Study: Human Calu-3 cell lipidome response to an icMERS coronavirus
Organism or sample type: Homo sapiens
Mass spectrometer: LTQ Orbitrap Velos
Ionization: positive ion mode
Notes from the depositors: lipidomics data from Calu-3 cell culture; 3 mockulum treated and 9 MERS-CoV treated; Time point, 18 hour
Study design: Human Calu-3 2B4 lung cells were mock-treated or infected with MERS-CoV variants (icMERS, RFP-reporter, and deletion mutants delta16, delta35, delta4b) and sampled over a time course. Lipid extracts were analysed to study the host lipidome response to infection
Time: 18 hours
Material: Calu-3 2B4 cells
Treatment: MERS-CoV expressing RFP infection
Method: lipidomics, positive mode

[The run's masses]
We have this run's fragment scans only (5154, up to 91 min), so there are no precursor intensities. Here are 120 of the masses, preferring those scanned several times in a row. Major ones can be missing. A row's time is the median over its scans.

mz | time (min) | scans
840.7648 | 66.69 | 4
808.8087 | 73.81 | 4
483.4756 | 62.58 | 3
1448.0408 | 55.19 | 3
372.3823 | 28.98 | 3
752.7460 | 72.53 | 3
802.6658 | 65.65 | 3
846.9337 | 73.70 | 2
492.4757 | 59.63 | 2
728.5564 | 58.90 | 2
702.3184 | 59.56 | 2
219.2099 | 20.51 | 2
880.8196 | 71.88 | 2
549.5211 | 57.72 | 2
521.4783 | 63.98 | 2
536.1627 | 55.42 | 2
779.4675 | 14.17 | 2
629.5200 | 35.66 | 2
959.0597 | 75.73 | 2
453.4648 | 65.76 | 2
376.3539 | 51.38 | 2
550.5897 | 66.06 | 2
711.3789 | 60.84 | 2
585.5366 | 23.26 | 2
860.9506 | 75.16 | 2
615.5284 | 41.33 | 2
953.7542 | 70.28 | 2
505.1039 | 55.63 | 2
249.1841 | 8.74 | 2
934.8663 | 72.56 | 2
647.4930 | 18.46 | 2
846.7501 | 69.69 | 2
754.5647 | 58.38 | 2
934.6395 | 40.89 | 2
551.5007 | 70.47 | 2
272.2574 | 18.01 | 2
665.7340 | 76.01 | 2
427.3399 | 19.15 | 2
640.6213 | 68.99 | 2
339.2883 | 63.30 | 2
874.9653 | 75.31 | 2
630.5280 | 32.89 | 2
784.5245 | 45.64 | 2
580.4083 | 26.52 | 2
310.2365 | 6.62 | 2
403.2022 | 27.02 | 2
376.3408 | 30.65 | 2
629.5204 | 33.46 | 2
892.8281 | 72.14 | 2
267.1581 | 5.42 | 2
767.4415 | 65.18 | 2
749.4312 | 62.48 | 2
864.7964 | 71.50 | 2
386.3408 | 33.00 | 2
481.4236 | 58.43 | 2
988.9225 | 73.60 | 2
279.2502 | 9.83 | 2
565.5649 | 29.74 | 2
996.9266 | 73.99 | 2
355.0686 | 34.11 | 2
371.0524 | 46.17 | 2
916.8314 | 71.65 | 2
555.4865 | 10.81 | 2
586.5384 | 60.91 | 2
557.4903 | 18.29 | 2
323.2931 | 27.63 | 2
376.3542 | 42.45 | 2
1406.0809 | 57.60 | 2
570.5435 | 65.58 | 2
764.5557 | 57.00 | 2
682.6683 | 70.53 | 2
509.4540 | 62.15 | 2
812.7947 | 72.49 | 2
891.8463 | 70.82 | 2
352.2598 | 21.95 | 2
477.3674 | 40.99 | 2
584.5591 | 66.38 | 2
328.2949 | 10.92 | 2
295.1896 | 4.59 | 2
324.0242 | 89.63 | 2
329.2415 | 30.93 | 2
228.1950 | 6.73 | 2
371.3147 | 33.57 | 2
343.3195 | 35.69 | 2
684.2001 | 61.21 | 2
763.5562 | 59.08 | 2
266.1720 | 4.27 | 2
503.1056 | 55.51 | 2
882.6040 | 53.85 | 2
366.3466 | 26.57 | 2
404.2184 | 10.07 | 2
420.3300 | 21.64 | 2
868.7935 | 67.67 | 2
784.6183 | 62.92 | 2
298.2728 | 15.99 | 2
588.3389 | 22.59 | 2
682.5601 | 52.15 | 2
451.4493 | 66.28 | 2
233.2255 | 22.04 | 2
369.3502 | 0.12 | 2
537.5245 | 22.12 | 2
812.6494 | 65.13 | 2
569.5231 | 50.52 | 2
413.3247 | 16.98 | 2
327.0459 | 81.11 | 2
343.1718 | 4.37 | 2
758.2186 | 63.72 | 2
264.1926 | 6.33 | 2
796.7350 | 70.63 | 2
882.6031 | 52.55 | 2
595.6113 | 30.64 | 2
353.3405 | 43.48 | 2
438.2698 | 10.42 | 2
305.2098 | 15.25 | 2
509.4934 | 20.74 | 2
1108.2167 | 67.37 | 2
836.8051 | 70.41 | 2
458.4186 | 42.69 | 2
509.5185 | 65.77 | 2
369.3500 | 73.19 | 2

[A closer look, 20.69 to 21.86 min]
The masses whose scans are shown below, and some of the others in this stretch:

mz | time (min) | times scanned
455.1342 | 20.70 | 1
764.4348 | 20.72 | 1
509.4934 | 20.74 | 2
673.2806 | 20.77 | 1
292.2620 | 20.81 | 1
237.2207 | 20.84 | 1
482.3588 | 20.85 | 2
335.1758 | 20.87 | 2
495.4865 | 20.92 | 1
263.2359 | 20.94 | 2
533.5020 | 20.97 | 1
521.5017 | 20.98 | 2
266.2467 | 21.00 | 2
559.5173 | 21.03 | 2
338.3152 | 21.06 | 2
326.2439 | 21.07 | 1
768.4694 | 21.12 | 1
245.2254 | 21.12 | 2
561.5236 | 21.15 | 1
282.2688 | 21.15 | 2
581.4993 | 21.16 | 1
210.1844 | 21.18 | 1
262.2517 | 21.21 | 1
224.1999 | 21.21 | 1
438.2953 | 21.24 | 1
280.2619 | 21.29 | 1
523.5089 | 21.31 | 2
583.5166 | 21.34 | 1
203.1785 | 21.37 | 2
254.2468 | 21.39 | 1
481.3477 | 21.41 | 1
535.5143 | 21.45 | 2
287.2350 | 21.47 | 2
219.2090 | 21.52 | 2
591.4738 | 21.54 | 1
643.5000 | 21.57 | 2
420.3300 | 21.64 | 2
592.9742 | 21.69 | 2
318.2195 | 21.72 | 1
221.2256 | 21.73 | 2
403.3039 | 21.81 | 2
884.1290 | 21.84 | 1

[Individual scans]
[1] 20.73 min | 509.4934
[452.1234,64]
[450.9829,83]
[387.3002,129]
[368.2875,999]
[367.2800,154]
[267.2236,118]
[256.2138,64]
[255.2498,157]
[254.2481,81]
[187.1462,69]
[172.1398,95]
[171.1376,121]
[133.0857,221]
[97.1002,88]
Tentative composition C32H63N2O2+. The selected precursor is its M+2 isotope peak.

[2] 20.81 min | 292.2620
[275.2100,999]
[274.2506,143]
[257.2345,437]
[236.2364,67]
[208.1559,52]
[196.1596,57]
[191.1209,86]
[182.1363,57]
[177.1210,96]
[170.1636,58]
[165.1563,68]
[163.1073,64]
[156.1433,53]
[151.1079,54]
Tentative composition C19H34NO+. Some main peaks are unassigned, so the spectrum may be mixed.

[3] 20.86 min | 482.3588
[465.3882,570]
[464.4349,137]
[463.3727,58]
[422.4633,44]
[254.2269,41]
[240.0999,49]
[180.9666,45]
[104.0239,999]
Ion formula C24H53NO6P+; adduct and structure open. This scan alone may not settle the call.

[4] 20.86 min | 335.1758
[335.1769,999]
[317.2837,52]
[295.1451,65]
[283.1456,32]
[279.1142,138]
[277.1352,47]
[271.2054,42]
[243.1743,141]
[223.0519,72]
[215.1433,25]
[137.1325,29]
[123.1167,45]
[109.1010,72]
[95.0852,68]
Tentative composition C20H28ClO2+. Confidence 0.59.
Peak assignments:
335.1769 precursor
295.1451 C17H24ClO2+ (C3H4 lost)
283.1456 C16H24ClO2+ (C4H4 lost)
279.1142 C16H20ClO2+ (C4H8 lost)
277.1352 C17H22ClO+ (C3H6O lost)
271.2054 C19H27O+ (CHClO lost)
243.1743 C17H23O+ (C3H5ClO lost)
223.0519 C12H12ClO2+
215.1433 C15H19O+
137.1325 C10H17+
123.1167 C9H15+
109.1010 C8H13+
95.0852 C7H11+

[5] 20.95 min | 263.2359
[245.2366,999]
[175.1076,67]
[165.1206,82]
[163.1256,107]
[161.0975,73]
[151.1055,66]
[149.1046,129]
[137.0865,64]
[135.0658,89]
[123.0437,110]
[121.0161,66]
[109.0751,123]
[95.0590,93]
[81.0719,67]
Ion formula C18H31O+; adduct and structure open. This scan alone may not settle the call. Some main peaks are unassigned, so the spectrum may be mixed.

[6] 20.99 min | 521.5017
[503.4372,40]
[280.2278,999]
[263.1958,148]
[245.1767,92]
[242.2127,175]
Formula candidates: C33H65N2O2+ 0.75. The first would be C33H64N2O2 as [M+H]+. Under C33H65N2O2+: fragment formulas: 280.2278 C17H30NO2+, 242.2127 C14H28NO2+.

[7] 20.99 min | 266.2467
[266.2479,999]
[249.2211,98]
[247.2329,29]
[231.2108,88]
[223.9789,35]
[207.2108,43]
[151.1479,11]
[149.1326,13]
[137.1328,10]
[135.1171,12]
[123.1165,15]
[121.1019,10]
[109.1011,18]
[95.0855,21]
Ion formula C17H32NO+; adduct and structure open. Confidence 0.96.
Peak assignments:
266.2479 precursor
249.2211 C17H29O+ (NH3 lost)
231.2108 C17H27+ (H2O + NH3 lost)
207.2108 C15H27+ (C2H5NO lost)
151.1479 C11H19+
149.1326 C11H17+
137.1328 C10H17+
135.1171 C10H15+
123.1165 C9H15+
121.1019 C9H13+
109.1011 C8H13+
95.0855 C7H11+

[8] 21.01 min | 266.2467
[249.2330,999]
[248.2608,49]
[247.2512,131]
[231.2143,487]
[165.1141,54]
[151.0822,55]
Tentative composition C17H32NO+. Some main peaks are unassigned, so the spectrum may be mixed.

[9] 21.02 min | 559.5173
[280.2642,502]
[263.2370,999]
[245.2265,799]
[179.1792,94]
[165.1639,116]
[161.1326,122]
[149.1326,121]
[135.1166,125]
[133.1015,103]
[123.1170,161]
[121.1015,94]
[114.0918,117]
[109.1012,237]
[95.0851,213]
Ion formula C36H67N2O2+; adduct and structure open. Confidence 0.90.
Peak assignments:
280.2642 C18H34NO+
263.2370 C18H31O+
245.2265 C18H29+
179.1792 C13H23+
165.1639 C12H21+
161.1326 C12H17+
149.1326 C11H17+
135.1166 C10H15+
133.1015 C10H13+
123.1170 C9H15+
121.1015 C9H13+
114.0918 C6H12NO+
109.1012 C8H13+
95.0851 C7H11+

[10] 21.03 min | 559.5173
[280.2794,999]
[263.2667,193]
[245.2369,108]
Tentative composition C36H67N2O2+. This scan alone may not settle the call. Some main peaks are unassigned, so the spectrum may be mixed.

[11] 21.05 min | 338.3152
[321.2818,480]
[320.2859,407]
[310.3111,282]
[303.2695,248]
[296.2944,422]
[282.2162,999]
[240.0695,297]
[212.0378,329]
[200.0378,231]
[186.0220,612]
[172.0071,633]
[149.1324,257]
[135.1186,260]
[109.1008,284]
Low-mass fragments fit 149.1324 C11H17+, 109.1008 C8H13+.

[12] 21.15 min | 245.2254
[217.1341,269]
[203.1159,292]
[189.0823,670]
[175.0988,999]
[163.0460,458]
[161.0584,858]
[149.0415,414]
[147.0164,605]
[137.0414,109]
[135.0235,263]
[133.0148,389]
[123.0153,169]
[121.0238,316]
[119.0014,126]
Unassigned.

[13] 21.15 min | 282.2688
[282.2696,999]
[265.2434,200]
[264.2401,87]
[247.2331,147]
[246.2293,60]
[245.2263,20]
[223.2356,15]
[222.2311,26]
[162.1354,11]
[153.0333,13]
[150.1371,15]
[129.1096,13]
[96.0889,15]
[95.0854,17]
Precursor loses NH3 to 265.2434, H2O + NH3 to 247.2331.

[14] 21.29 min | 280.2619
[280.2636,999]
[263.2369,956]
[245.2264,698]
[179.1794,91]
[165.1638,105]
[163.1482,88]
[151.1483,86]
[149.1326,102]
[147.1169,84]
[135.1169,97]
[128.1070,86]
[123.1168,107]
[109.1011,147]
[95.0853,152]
Ion formula C18H34NO+; adduct and structure open. Confidence 1.00.
Peak assignments:
280.2636 precursor
263.2369 C18H31O+ (NH3 lost)
245.2264 C18H29+ (H2O + NH3 lost)
179.1794 C13H23+
165.1638 C12H21+
163.1482 C12H19+
151.1483 C11H19+
149.1326 C11H17+
147.1169 C11H15+
135.1169 C10H15+
128.1070 C7H14NO+
123.1168 C9H15+
109.1011 C8H13+
95.0853 C7H11+

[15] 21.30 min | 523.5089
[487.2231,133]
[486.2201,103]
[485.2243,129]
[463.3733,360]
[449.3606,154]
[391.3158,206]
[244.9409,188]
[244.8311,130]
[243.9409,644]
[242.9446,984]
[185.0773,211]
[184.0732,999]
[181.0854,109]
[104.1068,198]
Low-mass fragments fit 104.1068 C5H14NO+. Possible markers: 104.1068 (choline).

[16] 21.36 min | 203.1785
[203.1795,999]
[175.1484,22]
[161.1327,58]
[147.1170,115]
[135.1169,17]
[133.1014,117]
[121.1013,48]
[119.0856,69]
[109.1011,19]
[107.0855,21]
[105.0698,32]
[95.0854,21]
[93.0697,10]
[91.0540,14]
Ion formula C15H23+; adduct and structure open. Confidence 1.00.
Peak assignments:
203.1795 precursor
175.1484 C13H19+ (C2H4 lost)
161.1327 C12H17+ (C3H6 lost)
147.1170 C11H15+ (C4H8 lost)
135.1169 C10H15+ (C5H8 lost)
133.1014 C10H13+ (C5H10 lost)
121.1013 C9H13+ (C6H10 lost)
119.0856 C9H11+ (C6H12 lost)
109.1011 C8H13+ (C7H10 lost)
107.0855 C8H11+ (C7H12 lost)
105.0698 C8H9+ (C7H14 lost)
95.0854 C7H11+
93.0697 C7H9+
91.0540 C7H7+

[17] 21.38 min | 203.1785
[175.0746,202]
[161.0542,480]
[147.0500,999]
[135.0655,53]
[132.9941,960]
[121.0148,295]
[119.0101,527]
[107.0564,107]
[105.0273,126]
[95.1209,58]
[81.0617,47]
Ion formula C15H23+; adduct and structure open. This scan alone may not settle the call. Some main peaks are unassigned, so the spectrum may be mixed.

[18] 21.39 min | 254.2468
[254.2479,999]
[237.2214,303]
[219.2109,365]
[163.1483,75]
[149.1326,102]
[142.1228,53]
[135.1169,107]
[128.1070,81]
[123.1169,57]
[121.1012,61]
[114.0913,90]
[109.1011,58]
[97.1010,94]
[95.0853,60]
C16H32NO+; most likely C16H31NO as [M+H]+. No structure assigned. Confidence 0.91. Class: Fatty Acyls.
Peak assignments:
254.2479 precursor
237.2214 C16H29O+ (NH3 lost)
219.2109 C16H27+ (H2O + NH3 lost)
142.1228 C8H16NO+
135.1169 C10H15+
128.1070 C7H14NO+
123.1169 C9H15+
121.1012 C9H13+
114.0913 C6H12NO+
109.1011 C8H13+
97.1010 C7H13+
95.0853 C7H11+

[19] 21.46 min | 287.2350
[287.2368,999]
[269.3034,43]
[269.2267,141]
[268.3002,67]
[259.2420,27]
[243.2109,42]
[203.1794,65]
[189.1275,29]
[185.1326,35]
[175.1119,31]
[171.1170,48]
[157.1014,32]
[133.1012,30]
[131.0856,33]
Ion formula C20H31O+; adduct and structure open. Confidence 1.00.
Peak assignments:
287.2368 precursor
269.2267 C20H29+ (H2O lost)
259.2420 C19H31+ (CO lost)
243.2109 C18H27+ (C2H4O lost)
203.1794 C15H23+ (C5H8O lost)
189.1275 C13H17O+ (C7H14 lost)
185.1326 C14H17+
175.1119 C12H15O+
171.1170 C13H15+
157.1014 C12H13+
133.1012 C10H13+
131.0856 C10H11+

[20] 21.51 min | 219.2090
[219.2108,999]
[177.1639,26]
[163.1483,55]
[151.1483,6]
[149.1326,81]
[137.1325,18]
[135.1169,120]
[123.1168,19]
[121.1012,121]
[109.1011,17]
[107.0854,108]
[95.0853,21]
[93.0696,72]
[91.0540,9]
Ion formula C16H27+; adduct and structure open. Confidence 1.00.
Peak assignments:
219.2108 precursor
177.1639 C13H21+ (C3H6 lost)
163.1483 C12H19+ (C4H8 lost)
151.1483 C11H19+ (C5H8 lost)
149.1326 C11H17+ (C5H10 lost)
137.1325 C10H17+ (C6H10 lost)
135.1169 C10H15+ (C6H12 lost)
123.1168 C9H15+ (C7H12 lost)
121.1012 C9H13+ (C7H14 lost)
109.1011 C8H13+
107.0854 C8H11+
95.0853 C7H11+
93.0696 C7H9+
91.0540 C7H7+

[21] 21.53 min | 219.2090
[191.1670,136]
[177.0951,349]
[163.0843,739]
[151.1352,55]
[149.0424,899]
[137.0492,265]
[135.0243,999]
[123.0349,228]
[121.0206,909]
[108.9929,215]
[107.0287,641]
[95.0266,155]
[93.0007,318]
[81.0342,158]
Ion formula C16H27+; adduct and structure open. This scan alone may not settle the call. Some main peaks are unassigned, so the spectrum may be mixed.

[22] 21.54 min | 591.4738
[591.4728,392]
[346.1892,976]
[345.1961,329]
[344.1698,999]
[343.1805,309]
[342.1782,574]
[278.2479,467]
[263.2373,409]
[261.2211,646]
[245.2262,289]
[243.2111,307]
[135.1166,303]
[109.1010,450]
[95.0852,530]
Low-mass fragments fit 135.1166 C10H15+, 109.1010 C8H13+, 95.0852 C7H11+.

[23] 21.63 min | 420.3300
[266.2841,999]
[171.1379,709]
Tentative composition C22H46NO6+. Confidence 0.65.
Peak assignments:
266.2841 C18H36N+
171.1379 C10H19O2+

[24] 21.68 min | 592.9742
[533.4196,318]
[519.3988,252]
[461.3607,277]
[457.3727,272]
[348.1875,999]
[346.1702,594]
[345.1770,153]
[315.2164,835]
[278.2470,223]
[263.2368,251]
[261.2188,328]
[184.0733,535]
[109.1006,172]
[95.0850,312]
Low-mass fragments fit 109.1006 C8H13+, 95.0850 C7H11+.

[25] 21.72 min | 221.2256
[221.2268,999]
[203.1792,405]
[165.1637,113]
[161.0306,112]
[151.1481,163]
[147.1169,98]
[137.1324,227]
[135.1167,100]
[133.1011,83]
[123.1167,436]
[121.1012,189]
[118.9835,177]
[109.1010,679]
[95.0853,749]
Ion formula C16H29+; adduct and structure open. Confidence 0.99.
Peak assignments:
221.2268 precursor
165.1637 C12H21+ (C4H8 lost)
151.1481 C11H19+ (C5H10 lost)
137.1324 C10H17+ (C6H12 lost)
135.1167 C10H15+ (C6H14 lost)
123.1167 C9H15+ (C7H14 lost)
121.1012 C9H13+
109.1010 C8H13+
95.0853 C7H11+

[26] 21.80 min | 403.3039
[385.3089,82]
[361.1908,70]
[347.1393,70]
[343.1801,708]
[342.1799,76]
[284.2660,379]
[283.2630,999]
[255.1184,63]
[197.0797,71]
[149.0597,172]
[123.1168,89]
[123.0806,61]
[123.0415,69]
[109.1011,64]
Tentative composition C22H43O6+. This scan alone may not settle the call. Confidence 0.79.
Peak assignments:
283.2630 C18H35O2+
149.0597 C9H9O2+
123.1168 C9H15+
123.0806 C8H11O+
109.1011 C8H13+
Ranked candidates for C22H42O6 [M+H]+:
0.12 Span 40, CCCCCCCCCCCCCCCC(=O)OCC(O)C1OCC(O)C1O
0.03 2-[2-(2-hexadecanoyloxyethoxy)ethoxy]acetic acid, CCCCCCCCCCCCCCCC(=O)OCCOCCOCC(=O)O
0.85 none of these

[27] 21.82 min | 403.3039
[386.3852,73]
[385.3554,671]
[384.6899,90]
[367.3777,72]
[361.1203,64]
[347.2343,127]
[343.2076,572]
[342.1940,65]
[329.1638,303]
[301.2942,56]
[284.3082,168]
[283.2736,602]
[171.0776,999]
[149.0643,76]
Tentative composition C22H43O6+. This scan alone may not settle the call. Some main peaks are unassigned, so the spectrum may be mixed.

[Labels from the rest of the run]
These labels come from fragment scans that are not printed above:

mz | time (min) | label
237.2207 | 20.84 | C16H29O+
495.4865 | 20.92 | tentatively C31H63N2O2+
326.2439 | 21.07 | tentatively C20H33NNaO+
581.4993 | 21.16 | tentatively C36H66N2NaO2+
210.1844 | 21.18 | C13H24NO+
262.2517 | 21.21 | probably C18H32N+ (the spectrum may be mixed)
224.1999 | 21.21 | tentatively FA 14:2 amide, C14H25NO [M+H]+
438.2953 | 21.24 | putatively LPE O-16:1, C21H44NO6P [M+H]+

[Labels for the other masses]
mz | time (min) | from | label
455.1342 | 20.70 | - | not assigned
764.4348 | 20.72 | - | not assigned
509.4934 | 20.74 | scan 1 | perhaps an isotope peak of C32H63N2O2+
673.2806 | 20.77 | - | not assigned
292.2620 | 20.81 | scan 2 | tentatively C19H34NO+ (the spectrum may be mixed)
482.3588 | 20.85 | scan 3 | probably C24H53NO6P+
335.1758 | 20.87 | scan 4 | tentatively C20H28ClO2+
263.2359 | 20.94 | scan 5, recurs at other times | probably C18H31O+ (the spectrum may be mixed) (perhaps background, or a peak's tail)
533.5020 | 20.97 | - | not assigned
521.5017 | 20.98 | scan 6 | not assigned
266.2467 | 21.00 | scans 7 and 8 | C17H32NO+
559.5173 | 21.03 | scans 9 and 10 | C36H67N2O2+
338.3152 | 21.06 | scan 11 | not assigned
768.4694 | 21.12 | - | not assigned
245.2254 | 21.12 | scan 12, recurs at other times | not assigned (perhaps background, or a peak's tail)
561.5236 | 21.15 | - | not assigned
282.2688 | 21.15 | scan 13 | not assigned
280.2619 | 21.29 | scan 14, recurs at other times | C18H34NO+ (perhaps background, or a peak's tail)
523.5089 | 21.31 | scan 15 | not assigned
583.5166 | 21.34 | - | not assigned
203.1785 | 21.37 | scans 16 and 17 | C15H23+
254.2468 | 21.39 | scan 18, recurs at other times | probably C16H31NO [M+H]+ (perhaps background, or a peak's tail)
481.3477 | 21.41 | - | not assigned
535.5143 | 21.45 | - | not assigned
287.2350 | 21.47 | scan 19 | C20H31O+
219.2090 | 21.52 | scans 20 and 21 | C16H27+
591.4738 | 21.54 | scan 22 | not assigned
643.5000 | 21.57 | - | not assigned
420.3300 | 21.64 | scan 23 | tentatively C22H46NO6+
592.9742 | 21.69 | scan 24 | not assigned
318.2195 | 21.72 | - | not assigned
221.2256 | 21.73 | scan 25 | C16H29+
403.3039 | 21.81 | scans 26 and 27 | tentatively C22H43O6+
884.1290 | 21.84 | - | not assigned